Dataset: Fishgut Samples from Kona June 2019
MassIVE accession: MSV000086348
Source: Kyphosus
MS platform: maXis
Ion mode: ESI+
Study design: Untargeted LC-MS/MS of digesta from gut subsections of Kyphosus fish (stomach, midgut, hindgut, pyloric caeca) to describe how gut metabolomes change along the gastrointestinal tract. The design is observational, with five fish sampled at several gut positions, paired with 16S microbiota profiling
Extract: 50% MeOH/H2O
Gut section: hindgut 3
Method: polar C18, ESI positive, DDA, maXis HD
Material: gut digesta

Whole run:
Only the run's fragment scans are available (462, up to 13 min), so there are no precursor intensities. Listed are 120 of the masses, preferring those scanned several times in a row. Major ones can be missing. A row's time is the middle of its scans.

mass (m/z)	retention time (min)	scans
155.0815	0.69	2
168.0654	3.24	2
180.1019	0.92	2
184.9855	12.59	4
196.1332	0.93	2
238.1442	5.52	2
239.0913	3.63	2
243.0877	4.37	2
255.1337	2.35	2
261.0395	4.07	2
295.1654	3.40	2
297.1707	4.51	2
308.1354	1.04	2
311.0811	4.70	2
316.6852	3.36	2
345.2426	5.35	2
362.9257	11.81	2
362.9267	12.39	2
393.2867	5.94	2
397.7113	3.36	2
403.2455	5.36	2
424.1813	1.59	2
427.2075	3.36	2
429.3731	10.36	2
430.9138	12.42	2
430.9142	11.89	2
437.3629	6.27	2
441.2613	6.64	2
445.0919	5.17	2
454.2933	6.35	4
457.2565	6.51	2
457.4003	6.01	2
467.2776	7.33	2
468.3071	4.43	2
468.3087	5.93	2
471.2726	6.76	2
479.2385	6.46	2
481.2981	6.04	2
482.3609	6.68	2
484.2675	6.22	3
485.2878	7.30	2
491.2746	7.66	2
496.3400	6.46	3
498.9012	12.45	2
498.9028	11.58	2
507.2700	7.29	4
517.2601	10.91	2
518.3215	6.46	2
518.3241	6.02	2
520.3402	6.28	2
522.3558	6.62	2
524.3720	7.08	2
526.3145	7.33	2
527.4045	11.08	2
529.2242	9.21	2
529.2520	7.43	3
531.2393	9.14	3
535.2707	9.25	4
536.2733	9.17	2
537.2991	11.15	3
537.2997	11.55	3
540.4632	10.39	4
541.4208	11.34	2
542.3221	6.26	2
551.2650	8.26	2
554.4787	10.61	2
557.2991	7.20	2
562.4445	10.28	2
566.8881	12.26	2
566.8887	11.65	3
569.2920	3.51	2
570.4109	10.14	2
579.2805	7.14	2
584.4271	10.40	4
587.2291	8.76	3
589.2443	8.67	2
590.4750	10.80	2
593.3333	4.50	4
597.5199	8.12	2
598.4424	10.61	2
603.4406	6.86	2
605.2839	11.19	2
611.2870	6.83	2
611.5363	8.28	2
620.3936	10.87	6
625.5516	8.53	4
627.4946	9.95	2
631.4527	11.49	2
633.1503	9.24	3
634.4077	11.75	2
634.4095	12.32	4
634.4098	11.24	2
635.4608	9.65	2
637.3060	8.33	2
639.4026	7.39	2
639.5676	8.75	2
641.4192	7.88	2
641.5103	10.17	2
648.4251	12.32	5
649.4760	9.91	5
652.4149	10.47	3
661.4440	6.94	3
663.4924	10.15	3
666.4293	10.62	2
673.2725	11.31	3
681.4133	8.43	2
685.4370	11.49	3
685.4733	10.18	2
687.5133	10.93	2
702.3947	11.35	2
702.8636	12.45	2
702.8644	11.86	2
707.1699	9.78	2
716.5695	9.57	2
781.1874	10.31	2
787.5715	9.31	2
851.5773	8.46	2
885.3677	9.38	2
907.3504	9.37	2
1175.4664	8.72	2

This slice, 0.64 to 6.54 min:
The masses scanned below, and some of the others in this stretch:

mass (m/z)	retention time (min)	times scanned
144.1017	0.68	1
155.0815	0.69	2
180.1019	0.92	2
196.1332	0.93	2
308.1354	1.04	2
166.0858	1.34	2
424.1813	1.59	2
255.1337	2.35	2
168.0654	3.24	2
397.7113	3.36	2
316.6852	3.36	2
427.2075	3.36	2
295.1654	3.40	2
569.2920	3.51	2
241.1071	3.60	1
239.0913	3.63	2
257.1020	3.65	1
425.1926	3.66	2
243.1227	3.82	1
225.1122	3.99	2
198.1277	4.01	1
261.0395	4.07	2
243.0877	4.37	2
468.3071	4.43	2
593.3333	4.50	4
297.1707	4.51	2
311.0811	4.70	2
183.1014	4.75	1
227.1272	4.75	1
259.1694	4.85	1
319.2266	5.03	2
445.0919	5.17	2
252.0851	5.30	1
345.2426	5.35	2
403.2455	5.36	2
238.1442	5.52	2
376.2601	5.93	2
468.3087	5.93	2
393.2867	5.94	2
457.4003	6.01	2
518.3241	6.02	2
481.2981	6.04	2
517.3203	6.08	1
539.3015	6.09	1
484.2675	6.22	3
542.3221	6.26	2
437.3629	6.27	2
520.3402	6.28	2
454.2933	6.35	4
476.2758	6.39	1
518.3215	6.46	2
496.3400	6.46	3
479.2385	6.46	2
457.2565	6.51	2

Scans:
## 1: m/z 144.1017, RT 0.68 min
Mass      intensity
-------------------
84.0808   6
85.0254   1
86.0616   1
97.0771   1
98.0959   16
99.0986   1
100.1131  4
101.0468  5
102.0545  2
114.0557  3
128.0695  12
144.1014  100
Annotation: Composition C7H14NO2+; not identified further. This scan alone may not settle the call. Estimated probability 0.97.

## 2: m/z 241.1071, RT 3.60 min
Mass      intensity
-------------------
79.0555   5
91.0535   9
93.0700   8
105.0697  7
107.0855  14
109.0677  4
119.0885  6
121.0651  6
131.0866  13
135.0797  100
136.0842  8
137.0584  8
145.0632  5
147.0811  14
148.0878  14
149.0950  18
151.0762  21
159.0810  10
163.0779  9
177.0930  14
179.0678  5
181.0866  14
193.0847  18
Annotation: Fragment formulas: 151.0762 C9H11O2+, 135.0797 C9H11O+. Ion C12H17O5+, likely [M+H]+ of C12H16O5; structure open. Estimated probability 0.97.
Chance of each structure for C12H16O5 [M+H]+: 3,4-dimethyl-5-carboxyethyl-2-furanpropanoic acid, Cc1c(CCC(=O)O)oc(CCC(=O)O)c1C, p=0.26; 3-methyl-5-carboxypropyl-2-furanpropanoic acid, Cc1cc(CCCC(=O)O)oc1CCC(=O)O, p=0.05; not listed, p=0.69

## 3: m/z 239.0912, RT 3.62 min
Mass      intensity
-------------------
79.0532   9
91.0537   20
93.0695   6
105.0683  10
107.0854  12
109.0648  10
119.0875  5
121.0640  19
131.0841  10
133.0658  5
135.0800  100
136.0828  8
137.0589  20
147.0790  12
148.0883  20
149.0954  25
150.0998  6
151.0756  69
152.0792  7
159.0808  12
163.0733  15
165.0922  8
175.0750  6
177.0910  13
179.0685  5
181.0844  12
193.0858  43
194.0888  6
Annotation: Peaks explained: 151.0756 C9H11O2+, 135.0800 C9H11O+. Ion C12H15O5+, likely [M+H]+ of C12H14O5; structure open. Estimated probability 0.75.

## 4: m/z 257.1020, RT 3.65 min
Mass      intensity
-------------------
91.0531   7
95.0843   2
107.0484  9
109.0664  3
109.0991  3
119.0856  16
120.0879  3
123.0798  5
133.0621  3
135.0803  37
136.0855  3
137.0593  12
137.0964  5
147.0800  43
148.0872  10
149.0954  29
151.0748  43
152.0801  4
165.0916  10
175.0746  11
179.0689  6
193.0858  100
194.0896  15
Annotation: Peaks explained: 193.0858 C11H13O3+, 151.0748 C9H11O2+. Ion C12H17O6+, likely [M+H]+ of C12H16O6; structure open. Estimated probability 0.93.
Chance of each structure for C12H16O6 [M+H]+: Paralactonic acid D, CC1C=C(CCC(=O)O)C(=O)OC1CCC(=O)O, p=0.07; CC1(C)CC(=O)C(C(CC(=O)O)C(=O)O)=C(O)C1, p=0.04; not listed, p=0.89

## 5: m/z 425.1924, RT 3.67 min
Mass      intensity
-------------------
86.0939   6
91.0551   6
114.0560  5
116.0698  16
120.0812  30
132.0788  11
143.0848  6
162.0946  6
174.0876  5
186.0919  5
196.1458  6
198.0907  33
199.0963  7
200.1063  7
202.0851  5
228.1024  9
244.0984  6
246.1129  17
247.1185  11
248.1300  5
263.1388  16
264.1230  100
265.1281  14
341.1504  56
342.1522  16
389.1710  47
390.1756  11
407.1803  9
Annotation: Assigned ions: 389.1710 C20H25N2O6+, 341.1504 C19H21N2O4+, 264.1230 C14H18NO4+, 246.1129 C14H16NO3+, 198.0907 C13H12NO+, 120.0812 C8H10N+. Ion C20H29N2O8+, likely [M+H]+ of C20H28N2O8; structure open. Estimated probability 0.98. Class: Carboxylic acids and derivatives.
Chance of each structure for C20H28N2O8 [M+H]+: O=C(CNC(Cc1ccccc1)C(=O)N1CCCC1C(=O)O)C(O)C(O)C(O)CO (in silico), p=0.19; O=C(O)C1CCCN1C(=O)C(Cc1ccccc1)NCC1(O)OC(CO)C(O)C1O (in silico), p=0.04; not listed, p=0.77

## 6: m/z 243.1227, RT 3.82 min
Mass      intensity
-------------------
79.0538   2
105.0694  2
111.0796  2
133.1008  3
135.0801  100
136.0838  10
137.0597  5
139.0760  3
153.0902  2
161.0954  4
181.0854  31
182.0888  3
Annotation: Composition C12H19O5+; not identified further. Another ion of the same compound would help confirm this. Estimated probability 0.96.

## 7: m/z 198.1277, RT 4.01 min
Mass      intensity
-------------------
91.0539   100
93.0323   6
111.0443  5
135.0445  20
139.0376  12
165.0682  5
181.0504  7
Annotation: Composition C14H16N+; not identified further. Estimated probability 0.99.

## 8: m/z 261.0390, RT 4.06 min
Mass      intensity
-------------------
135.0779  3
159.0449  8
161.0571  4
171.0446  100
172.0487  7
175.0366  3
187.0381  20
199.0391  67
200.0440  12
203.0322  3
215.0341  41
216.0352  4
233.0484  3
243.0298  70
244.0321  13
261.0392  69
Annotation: Ion C13H9O6+, likely [M+H]+ of C13H8O6; structure open. Estimated probability 0.96.
Chance of each structure for C13H8O6 [M+H]+: Urolithin D, O=c1oc2c(O)c(O)ccc2c2cc(O)c(O)cc12, p=0.36; 6-(2-carboxyethenyl)-4-oxochromene-2-carboxylic acid, O=C(O)C=Cc1ccc2oc(C(=O)O)cc(=O)c2c1, p=0.03; not listed, p=0.61

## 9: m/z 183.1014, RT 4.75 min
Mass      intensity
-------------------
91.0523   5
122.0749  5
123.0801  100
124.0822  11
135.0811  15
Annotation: Ion C10H15O3+, likely [M+H]+ of C10H14O3; structure open. Estimated probability 0.90.

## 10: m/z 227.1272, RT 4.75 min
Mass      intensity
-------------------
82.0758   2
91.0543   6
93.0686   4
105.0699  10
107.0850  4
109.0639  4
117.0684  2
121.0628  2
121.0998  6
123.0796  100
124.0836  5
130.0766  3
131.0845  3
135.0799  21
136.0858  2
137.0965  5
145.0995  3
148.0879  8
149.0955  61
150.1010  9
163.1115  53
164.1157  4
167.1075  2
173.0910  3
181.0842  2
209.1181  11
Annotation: Ion C12H19O4+, likely [M+H]+ of C12H18O4; structure open. Estimated probability 0.79.
Chance of each structure for C12H18O4 [M+H]+: 12-hydroxyjasmonic acid, O=C(O)CC1CCC(=O)C1CC=CCCO, p=0.10; Cc1c(CCC(=O)O)oc(CC(C)O)c1C (in silico), p=0.03; not listed, p=0.87

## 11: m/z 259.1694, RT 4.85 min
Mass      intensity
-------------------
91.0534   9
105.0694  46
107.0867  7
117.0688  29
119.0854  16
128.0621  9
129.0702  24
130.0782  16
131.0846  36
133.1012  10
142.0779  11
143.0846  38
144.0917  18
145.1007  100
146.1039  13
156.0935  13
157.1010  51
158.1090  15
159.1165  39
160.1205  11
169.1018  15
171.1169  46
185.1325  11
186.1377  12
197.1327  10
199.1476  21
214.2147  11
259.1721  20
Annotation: Assigned ions: 171.1169 C13H15+, 159.1165 C12H15+, 157.1010 C12H13+, 145.1007 C11H13+, 143.0846 C11H11+, 105.0694 C8H9+. Composition C17H23O2+; not identified further. Estimated probability 1.00.

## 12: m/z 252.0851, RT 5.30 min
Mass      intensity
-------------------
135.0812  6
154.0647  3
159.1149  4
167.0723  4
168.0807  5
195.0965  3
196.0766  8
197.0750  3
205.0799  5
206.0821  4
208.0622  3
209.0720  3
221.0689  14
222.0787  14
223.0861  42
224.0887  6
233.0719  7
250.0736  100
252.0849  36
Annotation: Best ion formula, uncertain: C15H11N2O2+. The selected precursor is its M+1 isotope peak.

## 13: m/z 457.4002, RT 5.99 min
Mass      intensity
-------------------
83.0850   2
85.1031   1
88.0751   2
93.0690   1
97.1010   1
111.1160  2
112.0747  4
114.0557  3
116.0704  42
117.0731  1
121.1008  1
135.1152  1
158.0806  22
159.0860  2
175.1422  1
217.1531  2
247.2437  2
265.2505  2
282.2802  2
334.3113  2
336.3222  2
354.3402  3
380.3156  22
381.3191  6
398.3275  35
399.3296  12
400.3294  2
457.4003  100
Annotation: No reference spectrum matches. Formula candidates: C26H53N2O4+, score 0.56. If right, neutral C26H52N2O4, [M+H]+. If C26H53N2O4+: assigned product ions: 398.3275 C23H44NO4+, 380.3156 C23H42NO3+, 158.0806 C7H12NO3+, 116.0704 C5H10NO2+, 114.0557 C5H8NO2+, 112.0747 C6H10NO+. Mass differences fit C3H9N to 398.3275.

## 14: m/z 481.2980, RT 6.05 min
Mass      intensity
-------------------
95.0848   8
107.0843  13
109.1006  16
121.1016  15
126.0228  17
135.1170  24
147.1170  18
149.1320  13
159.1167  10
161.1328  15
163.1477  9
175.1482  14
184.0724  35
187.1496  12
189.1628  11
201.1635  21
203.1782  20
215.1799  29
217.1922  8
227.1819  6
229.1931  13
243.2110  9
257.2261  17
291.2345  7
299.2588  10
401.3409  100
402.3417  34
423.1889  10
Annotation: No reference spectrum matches. No confident formula. Mass differences fit SO3 to 401.3409. By mass alone: 161.1328 C12H17+, 147.1170 C11H15+, 135.1170 C10H15+, 121.1016 C9H13+, 109.1006 C8H13+.

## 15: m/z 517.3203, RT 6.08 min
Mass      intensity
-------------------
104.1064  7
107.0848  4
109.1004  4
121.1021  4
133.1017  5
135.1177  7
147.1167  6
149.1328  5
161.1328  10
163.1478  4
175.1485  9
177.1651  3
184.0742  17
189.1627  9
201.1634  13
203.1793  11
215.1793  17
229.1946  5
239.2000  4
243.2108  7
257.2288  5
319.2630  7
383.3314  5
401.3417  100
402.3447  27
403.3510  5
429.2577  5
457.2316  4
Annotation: Ion C27H49O7S+, likely [M+H]+ of C27H48O7S; structure open.

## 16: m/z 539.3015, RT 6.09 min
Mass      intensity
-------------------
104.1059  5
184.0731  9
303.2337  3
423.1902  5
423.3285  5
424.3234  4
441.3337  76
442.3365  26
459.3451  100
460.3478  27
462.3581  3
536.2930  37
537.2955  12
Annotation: Elutes with scan 15, and together they fit one molecule, C27H48O7S, as [M+H]+ there and [M+Na]+ here. So this ion is probably C27H48NaO7S+.

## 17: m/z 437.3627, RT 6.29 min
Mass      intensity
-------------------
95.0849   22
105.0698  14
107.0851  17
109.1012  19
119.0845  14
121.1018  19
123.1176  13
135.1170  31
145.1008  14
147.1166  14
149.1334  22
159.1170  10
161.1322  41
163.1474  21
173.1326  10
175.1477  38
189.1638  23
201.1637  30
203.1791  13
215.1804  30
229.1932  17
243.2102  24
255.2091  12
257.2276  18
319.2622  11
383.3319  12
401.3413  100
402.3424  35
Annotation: Assigned ions: 401.3413 C27H45O2+, 161.1322 C12H17+. Tentatively CC(CCCC(CO)CO)C1CCC2C3C(O)CC4CC(O)CCC4(C)C3CCC12C or a related isomer (C27H48O4, [M+H]+). Estimated probability 0.52.
Chance of each structure for C27H48O4 [M+H]+: CC(CCCC(CO)CO)C1CCC2C3C(O)CC4CC(O)CCC4(C)C3CCC12C, p=0.26; not listed, p=0.74

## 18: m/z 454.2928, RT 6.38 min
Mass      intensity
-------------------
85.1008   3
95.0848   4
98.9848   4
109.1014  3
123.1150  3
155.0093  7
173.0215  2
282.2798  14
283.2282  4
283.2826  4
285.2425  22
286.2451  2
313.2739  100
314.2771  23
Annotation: Lipid: LPE 16:0 (C21H44NO7P, [M+H]+).

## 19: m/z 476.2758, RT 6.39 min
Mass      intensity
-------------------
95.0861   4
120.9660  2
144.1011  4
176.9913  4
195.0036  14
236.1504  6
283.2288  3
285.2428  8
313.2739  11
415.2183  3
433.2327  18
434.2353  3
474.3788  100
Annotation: Appears at about the same time as scan 18, and the two masses fit one molecule, C21H44NO7P, as [M+H]+ there and [M+Na]+ here. The ion is then C21H44NNaO7P+.

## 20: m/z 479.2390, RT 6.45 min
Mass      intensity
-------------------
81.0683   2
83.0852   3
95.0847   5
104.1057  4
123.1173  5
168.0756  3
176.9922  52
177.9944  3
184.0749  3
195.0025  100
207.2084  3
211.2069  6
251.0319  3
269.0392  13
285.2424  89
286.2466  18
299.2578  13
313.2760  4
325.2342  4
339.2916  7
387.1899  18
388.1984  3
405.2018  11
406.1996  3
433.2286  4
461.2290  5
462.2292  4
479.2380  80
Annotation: Peaks explained: 285.2424 C17H33O3+, 195.0025 C3H9NaO6P+. Probably LPG 14:0, C20H41O9P, as [M+Na]+. Estimated probability 0.87.

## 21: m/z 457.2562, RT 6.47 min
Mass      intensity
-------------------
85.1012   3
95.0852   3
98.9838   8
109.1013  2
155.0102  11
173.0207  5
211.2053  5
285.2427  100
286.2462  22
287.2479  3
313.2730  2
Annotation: Elutes with scan 20, and the two masses fit one molecule, C20H41O9P, as [M+Na]+ there and [M+H]+ here. Tentatively the lipid LPG 14:0 (C20H41O9P, [M+H]+). Estimated probability 0.68.

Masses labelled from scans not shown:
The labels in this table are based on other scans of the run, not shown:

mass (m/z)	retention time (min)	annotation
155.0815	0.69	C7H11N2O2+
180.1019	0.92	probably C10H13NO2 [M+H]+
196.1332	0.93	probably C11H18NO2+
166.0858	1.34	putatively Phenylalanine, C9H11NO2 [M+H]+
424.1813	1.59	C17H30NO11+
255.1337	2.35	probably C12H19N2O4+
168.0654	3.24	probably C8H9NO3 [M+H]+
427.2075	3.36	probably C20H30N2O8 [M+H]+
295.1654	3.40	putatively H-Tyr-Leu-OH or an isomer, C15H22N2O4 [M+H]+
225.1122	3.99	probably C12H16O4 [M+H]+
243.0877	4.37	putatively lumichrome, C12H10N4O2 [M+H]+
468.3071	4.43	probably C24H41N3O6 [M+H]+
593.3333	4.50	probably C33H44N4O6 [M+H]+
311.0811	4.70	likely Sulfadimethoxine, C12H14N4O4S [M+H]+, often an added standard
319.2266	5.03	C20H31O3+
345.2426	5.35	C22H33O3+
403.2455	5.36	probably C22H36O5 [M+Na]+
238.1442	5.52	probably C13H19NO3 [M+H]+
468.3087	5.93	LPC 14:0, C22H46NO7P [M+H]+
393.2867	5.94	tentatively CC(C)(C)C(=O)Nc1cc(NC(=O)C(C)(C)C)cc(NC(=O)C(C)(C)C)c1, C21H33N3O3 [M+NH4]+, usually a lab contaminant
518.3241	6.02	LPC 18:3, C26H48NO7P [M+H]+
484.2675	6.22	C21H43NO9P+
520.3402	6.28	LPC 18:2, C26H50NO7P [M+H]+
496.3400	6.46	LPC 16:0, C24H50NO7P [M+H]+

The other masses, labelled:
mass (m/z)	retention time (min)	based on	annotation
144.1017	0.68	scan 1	probably C7H14NO2+
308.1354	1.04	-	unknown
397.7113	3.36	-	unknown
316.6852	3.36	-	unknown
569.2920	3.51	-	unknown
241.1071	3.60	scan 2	probably C12H16O5 [M+H]+
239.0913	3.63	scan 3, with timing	probably [M+H-H2O]+ of the molecule that gives 257.1020 (C12H16O6)
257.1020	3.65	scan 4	probably C12H16O6 [M+H]+
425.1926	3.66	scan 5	probably C20H28N2O8 [M+H]+
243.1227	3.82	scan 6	probably C12H19O5+
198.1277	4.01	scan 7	C14H16N+
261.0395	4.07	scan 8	probably C13H8O6 [M+H]+
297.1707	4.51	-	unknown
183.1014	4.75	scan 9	probably C10H14O3 [M+H]+
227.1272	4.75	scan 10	probably C12H18O4 [M+H]+
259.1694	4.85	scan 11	C17H23O2+
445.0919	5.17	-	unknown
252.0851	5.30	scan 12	perhaps an isotope peak of C15H11N2O2+
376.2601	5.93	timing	probably [M+H]+ of the molecule that gives 393.2867 (C21H33N3O3), usually a lab contaminant
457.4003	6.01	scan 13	unknown
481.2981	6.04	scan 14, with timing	probably [M+H-2H2O]+ of the molecule that gives 517.3203 (C27H48O7S)
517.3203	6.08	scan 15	probably C27H48O7S [M+H]+
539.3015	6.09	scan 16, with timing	probably [M+Na]+ of the molecule that gives 517.3203 (C27H48O7S)
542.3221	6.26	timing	probably [M+Na]+ of the molecule that gives 520.3402 (LPC 18:2)
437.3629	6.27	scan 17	tentatively CC(CCCC(CO)CO)C1CCC2C3C(O)CC4CC(O)CCC4(C)C3CCC12C or an isomer, C27H48O4 [M+H]+
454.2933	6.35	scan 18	LPE 16:0, C21H44NO7P [M+H]+
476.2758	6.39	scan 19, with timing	probably [M+Na]+ of the molecule that gives 454.2933 (LPE 16:0)
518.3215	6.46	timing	probably [M+Na]+ of the molecule that gives 496.3400 (LPC 16:0)
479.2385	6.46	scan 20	likely LPG 14:0, C20H41O9P [M+Na]+
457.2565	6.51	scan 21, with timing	probably [M+H]+ of the molecule that gives 479.2385 (likely LPG 14:0)

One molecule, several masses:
- At 3.65 min, 2 masses probably come from one molecule, C12H16O6: 257.1020 [M+H]+ and 239.0913 [M+H-H2O]+.
- At 5.94 min, 2 masses probably come from one molecule, tentatively CC(C)(C)C(=O)Nc1cc(NC(=O)C(C)(C)C)cc(NC(=O)C(C)(C)C)c1 (C21H33N3O3), usually a lab contaminant: 393.2867 [M+NH4]+ and 376.2601 [M+H]+.
- At 6.08 min, 3 masses probably come from one molecule, C27H48O7S: 517.3203 [M+H]+, 539.3015 [M+Na]+ and 481.2981 [M+H-2H2O]+.
- At 6.28 min, 2 masses probably come from one molecule, LPC 18:2 (C26H50NO7P): 520.3402 [M+H]+ and 542.3221 [M+Na]+.
- At 6.35 min, 2 masses probably come from one molecule, LPE 16:0 (C21H44NO7P): 454.2933 [M+H]+ and 476.2758 [M+Na]+.
- At 6.46 min, 2 masses probably come from one molecule, LPC 16:0 (C24H50NO7P): 496.3400 [M+H]+ and 518.3215 [M+Na]+.
- At 6.46 min, 2 masses probably come from one molecule, likely LPG 14:0 (C20H41O9P): 479.2385 [M+Na]+ and 457.2565 [M+H]+.